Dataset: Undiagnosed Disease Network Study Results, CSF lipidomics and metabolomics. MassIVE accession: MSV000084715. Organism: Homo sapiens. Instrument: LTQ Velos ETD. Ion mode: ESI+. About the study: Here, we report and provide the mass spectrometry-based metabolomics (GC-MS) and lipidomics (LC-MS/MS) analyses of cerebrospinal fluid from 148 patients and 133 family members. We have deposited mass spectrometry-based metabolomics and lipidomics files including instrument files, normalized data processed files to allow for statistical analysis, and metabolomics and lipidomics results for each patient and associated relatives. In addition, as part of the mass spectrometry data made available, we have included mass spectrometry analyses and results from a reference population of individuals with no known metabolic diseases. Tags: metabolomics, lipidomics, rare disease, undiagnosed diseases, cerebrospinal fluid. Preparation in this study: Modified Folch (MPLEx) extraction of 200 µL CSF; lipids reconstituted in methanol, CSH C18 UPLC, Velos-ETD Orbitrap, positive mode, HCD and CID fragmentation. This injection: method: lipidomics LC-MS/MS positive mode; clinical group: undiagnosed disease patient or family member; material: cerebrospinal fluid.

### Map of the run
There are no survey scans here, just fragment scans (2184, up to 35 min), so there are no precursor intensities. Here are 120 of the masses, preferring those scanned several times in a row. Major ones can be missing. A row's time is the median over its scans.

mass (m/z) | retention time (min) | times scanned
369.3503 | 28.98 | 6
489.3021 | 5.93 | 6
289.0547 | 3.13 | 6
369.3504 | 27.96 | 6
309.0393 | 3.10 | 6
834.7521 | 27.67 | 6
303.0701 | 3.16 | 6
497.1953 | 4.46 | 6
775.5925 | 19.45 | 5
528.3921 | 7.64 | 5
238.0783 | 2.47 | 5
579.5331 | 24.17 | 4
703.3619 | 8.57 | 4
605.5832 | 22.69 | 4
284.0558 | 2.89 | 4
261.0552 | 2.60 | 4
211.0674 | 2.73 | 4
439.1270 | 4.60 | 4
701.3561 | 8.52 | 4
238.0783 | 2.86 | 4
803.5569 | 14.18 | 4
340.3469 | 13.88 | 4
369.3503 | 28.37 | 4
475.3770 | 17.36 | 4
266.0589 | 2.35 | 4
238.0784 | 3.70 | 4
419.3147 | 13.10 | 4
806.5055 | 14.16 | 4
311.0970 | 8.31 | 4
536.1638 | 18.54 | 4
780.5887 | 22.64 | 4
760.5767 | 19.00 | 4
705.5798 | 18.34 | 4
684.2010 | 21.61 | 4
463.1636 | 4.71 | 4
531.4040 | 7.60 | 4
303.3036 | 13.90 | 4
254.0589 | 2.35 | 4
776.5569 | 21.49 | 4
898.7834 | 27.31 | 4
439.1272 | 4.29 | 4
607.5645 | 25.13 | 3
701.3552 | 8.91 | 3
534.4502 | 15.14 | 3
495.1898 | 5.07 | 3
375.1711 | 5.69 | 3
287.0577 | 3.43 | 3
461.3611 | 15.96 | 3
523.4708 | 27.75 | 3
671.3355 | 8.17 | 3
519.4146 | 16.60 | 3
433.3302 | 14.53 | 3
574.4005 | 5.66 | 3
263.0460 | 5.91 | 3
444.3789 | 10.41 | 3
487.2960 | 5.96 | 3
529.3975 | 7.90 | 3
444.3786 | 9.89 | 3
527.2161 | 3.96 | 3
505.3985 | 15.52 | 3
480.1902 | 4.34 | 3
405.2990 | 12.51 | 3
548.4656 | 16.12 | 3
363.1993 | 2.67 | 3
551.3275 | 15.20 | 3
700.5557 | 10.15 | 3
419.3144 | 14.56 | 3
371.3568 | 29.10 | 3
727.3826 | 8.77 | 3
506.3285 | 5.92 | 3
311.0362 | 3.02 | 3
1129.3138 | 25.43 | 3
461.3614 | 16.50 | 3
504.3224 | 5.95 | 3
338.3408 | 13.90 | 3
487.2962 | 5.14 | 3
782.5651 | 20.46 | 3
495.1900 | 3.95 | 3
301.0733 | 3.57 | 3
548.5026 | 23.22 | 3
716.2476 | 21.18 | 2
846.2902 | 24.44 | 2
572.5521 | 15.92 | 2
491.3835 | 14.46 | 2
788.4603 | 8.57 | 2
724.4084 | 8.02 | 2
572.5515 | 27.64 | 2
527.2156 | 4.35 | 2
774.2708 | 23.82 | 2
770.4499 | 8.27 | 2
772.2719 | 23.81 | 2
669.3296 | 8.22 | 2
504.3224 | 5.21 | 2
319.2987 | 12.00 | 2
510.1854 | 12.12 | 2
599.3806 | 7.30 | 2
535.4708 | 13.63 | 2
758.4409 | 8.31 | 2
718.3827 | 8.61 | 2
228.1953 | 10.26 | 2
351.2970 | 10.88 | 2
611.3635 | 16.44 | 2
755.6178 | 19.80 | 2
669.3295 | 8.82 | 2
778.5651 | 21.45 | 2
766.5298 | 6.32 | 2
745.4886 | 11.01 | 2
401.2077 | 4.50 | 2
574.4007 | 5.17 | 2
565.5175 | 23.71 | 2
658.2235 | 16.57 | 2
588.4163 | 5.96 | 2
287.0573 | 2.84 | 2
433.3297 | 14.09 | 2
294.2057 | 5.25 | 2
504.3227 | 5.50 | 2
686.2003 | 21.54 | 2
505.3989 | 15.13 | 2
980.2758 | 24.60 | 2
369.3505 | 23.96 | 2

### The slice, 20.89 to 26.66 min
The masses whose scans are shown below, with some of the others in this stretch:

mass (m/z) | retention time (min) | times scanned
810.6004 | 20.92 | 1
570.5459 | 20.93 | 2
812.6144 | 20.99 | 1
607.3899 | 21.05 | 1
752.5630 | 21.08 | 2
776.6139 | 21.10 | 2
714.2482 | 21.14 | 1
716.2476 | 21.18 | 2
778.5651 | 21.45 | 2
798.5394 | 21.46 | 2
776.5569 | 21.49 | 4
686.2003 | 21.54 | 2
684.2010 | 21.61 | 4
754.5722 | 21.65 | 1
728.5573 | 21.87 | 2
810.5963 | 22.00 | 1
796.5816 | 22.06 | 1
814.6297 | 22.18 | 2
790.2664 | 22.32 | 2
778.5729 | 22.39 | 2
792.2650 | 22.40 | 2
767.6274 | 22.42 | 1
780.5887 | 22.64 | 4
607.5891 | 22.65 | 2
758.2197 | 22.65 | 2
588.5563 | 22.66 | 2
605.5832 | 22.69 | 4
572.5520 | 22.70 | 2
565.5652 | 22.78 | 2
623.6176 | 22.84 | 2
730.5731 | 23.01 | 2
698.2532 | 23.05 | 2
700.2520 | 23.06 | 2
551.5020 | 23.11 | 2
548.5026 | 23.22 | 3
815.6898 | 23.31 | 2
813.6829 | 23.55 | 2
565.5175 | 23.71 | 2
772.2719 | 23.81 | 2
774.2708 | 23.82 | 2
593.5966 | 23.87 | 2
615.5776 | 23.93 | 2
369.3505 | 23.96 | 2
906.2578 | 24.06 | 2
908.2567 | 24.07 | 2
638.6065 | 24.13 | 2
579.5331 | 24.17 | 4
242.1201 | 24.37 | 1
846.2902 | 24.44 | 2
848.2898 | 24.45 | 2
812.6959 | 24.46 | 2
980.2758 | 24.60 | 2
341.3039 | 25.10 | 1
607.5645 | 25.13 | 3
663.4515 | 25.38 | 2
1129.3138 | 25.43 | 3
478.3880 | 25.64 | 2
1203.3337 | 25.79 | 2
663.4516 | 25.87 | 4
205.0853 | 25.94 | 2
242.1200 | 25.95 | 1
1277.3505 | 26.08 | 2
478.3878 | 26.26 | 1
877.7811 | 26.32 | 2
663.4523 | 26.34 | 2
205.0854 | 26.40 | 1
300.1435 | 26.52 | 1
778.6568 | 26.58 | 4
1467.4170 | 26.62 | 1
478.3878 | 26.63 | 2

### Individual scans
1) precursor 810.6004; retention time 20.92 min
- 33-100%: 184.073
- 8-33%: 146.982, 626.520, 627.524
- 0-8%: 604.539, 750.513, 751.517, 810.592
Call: C46H85NO8P+; most likely C46H84NO8P as [M+H]+. No structure assigned. Confidence 0.99. Likely class: Glycerophospholipids.
Fragment ions:
810.592 C46H85NO8P+ (precursor)
184.073 C5H15NO4P+

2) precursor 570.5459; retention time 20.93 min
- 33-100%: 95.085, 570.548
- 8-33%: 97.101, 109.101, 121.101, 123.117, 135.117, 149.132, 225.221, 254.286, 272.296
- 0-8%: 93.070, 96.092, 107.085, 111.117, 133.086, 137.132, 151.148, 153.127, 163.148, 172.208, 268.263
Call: Low-mass fragments fit 163.148 C12H19+, 153.127 C10H17O+, 151.148 C11H19+, 149.132 C11H17+, 137.132 C10H17+, 135.117 C10H15+, 133.086 C6H13O3+, 123.117 C9H15+, 121.101 C9H13+, 111.117 C8H15+, 109.101 C8H13+, 107.085 C8H11+, 97.101 C7H13+, 95.085 C7H11+, 93.070 C7H9+.

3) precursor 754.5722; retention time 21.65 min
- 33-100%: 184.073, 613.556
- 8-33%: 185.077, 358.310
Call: Level 4: C43H81NO7P+.
Fragment ions:
613.556 C41H73O3+ (loss of C2H8NO4P)
358.310 C24H40NO+
184.073 C5H15NO4P+

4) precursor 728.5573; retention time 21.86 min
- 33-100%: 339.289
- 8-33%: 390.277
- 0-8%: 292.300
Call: C41H79NO7P+; most likely C41H78NO7P as [M+H]+. No structure assigned. Confidence 0.94. Likely class: Glycerophospholipids.
Fragment ions:
390.277 C20H41NO4P+
339.289 C21H39O3+
292.300 C20H38N+

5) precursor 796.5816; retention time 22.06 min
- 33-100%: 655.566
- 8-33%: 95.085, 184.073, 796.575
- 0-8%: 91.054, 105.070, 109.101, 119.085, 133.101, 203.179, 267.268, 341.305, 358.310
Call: Composition C45H83NO8P+; not identified further. Confidence 0.99. Likely class: Glycerophospholipids.
Fragment ions:
796.575 C45H83NO8P+ (precursor)
655.566 C43H75O4+ (loss of C2H8NO4P)
358.310 C24H40NO+
341.305 C21H41O3+
267.268 C18H35O+
203.179 C15H23+
184.073 C5H15NO4P+
133.101 C10H13+
119.085 C9H11+
109.101 C8H13+
105.070 C8H9+
95.085 C7H11+
91.054 C7H7+

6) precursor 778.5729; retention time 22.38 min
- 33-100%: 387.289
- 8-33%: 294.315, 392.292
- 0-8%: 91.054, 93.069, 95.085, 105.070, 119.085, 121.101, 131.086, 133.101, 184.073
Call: Composition C45H81NO7P+; not identified further. Confidence 1.00. Likely class: Glycerophospholipids.
Fragment ions:
392.292 C20H43NO4P+
387.289 C25H39O3+
294.315 C20H40N+
184.073 C5H15NO4P+
133.101 C10H13+
131.086 C10H11+
121.101 C9H13+
119.085 C9H11+
105.070 C8H9+
95.085 C7H11+
93.069 C7H9+
91.054 C7H7+

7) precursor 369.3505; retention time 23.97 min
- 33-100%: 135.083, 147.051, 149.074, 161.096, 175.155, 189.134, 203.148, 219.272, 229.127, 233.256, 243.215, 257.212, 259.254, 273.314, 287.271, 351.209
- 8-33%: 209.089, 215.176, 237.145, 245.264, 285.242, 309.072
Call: Composition C27H45+; not identified further. A better scan would help confirm this. Much of the strong signal is not assigned to this ion.

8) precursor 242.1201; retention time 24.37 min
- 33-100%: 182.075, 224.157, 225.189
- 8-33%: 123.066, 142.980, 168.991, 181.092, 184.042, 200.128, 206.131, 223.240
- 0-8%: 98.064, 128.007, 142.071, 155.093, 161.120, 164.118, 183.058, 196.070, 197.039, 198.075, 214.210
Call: Low-mass fragments fit 164.118 C9H14N3+.

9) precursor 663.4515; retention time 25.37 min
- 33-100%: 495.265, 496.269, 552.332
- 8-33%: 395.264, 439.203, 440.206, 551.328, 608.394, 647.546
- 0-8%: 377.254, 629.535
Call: [M+H]+ of C42H63O4P; best candidate, uncertain: Tris(2,4-di-tert-butylphenyl)phosphate, CC(C)(C)c1ccc(OP(=O)(Oc2ccc(C(C)(C)C)cc2C(C)(C)C)Oc2ccc(C(C)(C)C)cc2C(C)(C)C)c(C(C)(C)C)c1.

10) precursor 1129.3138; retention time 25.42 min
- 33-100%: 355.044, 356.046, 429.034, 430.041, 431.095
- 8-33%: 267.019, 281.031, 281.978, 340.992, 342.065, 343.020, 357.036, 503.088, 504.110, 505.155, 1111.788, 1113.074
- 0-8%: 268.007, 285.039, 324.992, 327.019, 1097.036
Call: Reads as siloxane background ion. A better scan would help confirm this. Confidence 0.93.

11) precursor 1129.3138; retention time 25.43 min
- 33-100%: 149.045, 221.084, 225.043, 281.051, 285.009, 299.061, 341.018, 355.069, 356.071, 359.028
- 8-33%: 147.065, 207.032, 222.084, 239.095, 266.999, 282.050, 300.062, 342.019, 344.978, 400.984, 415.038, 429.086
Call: Low-mass fragments fit 149.045 C5H9O5+, 147.065 C6H11O4+.

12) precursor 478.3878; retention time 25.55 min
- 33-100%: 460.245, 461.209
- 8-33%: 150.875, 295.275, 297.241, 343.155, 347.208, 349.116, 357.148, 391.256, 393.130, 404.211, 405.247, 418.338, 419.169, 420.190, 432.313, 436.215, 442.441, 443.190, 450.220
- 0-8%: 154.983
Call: Ion formula probably C29H52NO4+. Much of the strong signal is not assigned to this ion.

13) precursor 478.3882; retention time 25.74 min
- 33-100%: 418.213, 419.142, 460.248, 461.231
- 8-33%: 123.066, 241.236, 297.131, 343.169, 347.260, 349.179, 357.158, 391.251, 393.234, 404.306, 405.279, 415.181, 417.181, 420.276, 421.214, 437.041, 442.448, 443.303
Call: Ion formula probably C29H52NO4+. Much of the strong signal is not assigned to this ion.

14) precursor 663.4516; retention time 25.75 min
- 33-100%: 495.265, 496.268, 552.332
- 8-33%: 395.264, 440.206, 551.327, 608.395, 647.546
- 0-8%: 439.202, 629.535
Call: [M+H]+ of C42H63O4P; best candidate, uncertain: Tris(2,4-di-tert-butylphenyl)phosphate, CC(C)(C)c1ccc(OP(=O)(Oc2ccc(C(C)(C)C)cc2C(C)(C)C)Oc2ccc(C(C)(C)C)cc2C(C)(C)C)c(C(C)(C)C)c1.

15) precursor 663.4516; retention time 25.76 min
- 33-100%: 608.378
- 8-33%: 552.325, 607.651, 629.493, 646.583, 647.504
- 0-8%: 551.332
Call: Composition C42H64O4P+; not identified further. A better scan would help confirm this. Much of the strong signal is not assigned to this ion.

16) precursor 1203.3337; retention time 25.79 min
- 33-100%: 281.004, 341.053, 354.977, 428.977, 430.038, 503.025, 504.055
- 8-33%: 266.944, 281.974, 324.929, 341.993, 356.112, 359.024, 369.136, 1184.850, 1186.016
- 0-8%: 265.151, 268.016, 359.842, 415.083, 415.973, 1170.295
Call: Reads as siloxane background ion. A better scan would help confirm this. Confidence 0.93.

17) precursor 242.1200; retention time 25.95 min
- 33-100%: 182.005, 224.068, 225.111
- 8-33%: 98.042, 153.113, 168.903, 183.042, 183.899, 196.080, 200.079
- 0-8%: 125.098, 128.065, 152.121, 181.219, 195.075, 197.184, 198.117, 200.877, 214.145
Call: Precursor loses C2H6O to 196.080. Low-mass fragments fit 153.113 C7H13N4+.

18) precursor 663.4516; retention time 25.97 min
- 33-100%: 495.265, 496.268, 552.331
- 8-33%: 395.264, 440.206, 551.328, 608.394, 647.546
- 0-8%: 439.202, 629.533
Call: [M+H]+ of C42H63O4P; best candidate, uncertain: Tris(2,4-di-tert-butylphenyl)phosphate, CC(C)(C)c1ccc(OP(=O)(Oc2ccc(C(C)(C)C)cc2C(C)(C)C)Oc2ccc(C(C)(C)C)cc2C(C)(C)C)c(C(C)(C)C)c1.

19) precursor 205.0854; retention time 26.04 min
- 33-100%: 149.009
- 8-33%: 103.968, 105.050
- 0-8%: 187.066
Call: Ion formula probably C12H13O3+. A better scan would help confirm this. Much of the strong signal is not assigned to this ion.

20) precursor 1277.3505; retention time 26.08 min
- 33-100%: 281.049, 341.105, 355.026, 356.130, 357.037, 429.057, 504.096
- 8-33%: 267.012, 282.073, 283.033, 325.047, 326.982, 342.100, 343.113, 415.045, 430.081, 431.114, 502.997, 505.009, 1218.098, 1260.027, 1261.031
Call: Reads as siloxane background ion. A better scan would help confirm this. Confidence 0.93.

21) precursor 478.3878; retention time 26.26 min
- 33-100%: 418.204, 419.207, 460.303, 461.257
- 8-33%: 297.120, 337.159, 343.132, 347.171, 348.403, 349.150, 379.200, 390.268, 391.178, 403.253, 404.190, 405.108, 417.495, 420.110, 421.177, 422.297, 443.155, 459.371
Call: Ion formula probably C29H52NO4+. Much of the strong signal is not assigned to this ion.

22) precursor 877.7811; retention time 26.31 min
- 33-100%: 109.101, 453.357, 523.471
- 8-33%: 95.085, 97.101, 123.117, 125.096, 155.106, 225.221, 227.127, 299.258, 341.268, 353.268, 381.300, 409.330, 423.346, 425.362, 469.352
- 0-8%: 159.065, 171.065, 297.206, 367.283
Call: Low-mass fragments fit 171.065 C8H11O4+, 159.065 C7H11O4+, 155.106 C9H15O2+, 125.096 C8H13O+, 123.117 C9H15+, 109.101 C8H13+, 97.101 C7H13+, 95.085 C7H11+.

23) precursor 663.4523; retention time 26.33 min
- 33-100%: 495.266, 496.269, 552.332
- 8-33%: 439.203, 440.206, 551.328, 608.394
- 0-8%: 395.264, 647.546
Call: [M+H]+ of C42H63O4P; best candidate, uncertain: Tris(2,4-di-tert-butylphenyl)phosphate, CC(C)(C)c1ccc(OP(=O)(Oc2ccc(C(C)(C)C)cc2C(C)(C)C)Oc2ccc(C(C)(C)C)cc2C(C)(C)C)c(C(C)(C)C)c1.

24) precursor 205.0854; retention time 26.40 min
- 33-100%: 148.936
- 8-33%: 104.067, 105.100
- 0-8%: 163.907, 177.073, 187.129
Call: Ion formula probably C12H13O3+. A better scan would help confirm this. Much of the strong signal is not assigned to this ion.

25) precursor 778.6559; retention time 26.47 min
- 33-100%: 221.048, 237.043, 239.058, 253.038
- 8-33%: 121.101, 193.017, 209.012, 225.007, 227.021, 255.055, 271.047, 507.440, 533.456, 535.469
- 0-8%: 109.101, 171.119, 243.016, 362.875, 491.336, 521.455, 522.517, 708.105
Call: Low-mass fragments fit 121.101 C9H13+, 109.101 C8H13+.

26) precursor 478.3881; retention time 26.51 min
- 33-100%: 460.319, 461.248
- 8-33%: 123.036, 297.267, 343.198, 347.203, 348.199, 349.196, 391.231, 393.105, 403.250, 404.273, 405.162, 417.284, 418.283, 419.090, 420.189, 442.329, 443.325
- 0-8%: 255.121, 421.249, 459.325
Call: Ion formula probably C29H52NO4+. Much of the strong signal is not assigned to this ion.

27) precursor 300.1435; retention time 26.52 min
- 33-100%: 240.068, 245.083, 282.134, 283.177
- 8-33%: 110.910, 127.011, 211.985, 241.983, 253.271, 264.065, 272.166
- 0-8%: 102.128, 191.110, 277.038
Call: Ion formula probably C14H22NO6+.

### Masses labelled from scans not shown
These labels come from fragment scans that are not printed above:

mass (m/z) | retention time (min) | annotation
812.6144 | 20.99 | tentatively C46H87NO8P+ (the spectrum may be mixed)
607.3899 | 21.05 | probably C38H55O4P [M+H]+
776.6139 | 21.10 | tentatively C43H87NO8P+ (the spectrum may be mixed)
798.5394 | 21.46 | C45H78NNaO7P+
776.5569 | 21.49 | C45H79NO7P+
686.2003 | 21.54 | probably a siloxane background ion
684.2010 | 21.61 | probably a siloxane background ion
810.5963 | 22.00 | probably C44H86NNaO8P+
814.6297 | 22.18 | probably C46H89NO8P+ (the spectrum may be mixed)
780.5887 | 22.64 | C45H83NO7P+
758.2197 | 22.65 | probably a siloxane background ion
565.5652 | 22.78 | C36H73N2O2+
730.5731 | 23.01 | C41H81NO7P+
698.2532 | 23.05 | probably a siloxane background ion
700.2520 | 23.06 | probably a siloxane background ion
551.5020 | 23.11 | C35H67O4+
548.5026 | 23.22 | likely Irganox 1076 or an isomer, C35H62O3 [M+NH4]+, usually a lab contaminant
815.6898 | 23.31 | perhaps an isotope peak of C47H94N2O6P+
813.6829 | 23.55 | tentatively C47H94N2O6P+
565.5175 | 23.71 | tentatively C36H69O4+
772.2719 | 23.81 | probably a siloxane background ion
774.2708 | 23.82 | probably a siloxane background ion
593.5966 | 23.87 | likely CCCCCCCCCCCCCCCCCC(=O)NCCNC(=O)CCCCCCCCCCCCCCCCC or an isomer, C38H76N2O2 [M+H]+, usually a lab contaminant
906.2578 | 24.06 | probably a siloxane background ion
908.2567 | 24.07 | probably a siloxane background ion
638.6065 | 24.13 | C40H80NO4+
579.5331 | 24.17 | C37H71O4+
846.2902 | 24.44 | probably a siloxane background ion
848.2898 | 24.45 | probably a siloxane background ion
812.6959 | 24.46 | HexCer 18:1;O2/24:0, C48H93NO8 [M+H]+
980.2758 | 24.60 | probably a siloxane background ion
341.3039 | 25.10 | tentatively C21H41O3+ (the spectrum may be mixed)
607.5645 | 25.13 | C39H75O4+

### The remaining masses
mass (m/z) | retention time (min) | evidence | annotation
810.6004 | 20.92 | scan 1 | probably C46H84NO8P [M+H]+
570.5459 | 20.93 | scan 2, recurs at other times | unassigned (perhaps background, or a peak's tail)
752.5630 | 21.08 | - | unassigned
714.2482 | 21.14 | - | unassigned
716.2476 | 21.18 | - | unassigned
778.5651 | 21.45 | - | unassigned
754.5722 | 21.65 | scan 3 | C43H81NO7P+
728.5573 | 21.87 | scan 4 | probably C41H78NO7P [M+H]+
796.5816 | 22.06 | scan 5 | C45H83NO8P+
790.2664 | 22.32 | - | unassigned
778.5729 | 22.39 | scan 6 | C45H81NO7P+
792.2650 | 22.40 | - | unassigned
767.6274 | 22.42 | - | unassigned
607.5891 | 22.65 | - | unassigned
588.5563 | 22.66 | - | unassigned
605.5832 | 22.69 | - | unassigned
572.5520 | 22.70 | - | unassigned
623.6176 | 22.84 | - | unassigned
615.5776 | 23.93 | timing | probably [M+Na]+ of the molecule that gives 593.5966 (C38H76N2O2), usually a lab contaminant
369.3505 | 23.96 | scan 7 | probably C27H45+ (the spectrum may be mixed)
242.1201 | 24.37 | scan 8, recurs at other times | unassigned (perhaps background, or a peak's tail)
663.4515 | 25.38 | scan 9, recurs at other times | tentatively Tris(2,4-di-tert-butylphenyl)phosphate, C42H63O4P [M+H]+, usually a lab contaminant (perhaps background, or a peak's tail)
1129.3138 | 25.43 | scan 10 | probably a siloxane background ion
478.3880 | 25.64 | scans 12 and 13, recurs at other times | tentatively C29H52NO4+ (the spectrum may be mixed) (perhaps background, or a peak's tail)
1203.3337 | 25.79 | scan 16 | probably a siloxane background ion
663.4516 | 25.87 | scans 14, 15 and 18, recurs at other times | tentatively Tris(2,4-di-tert-butylphenyl)phosphate, C42H63O4P [M+H]+, usually a lab contaminant (perhaps background, or a peak's tail)
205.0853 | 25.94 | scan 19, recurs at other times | tentatively C12H13O3+ (the spectrum may be mixed) (perhaps background, or a peak's tail)
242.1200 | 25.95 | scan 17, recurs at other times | unassigned (perhaps background, or a peak's tail)
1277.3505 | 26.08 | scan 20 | probably a siloxane background ion
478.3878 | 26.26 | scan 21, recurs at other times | tentatively C29H52NO4+ (the spectrum may be mixed) (perhaps background, or a peak's tail)
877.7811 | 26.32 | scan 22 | unassigned
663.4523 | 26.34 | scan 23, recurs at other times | tentatively Tris(2,4-di-tert-butylphenyl)phosphate, C42H63O4P [M+H]+, usually a lab contaminant (perhaps background, or a peak's tail)
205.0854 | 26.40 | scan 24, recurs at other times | tentatively C12H13O3+ (the spectrum may be mixed) (perhaps background, or a peak's tail)
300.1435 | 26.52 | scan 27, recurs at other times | tentatively C14H22NO6+ (perhaps background, or a peak's tail)
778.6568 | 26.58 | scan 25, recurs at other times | unassigned (perhaps background, or a peak's tail)
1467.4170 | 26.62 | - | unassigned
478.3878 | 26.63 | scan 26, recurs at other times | tentatively C29H52NO4+ (the spectrum may be mixed) (perhaps background, or a peak's tail)

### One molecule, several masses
- At 23.87 min, 2 masses probably come from one molecule, likely CCCCCCCCCCCCCCCCCC(=O)NCCNC(=O)CCCCCCCCCCCCCCCCC or an isomer (C38H76N2O2), usually a lab contaminant: 593.5966 [M+H]+ and 615.5776 [M+Na]+.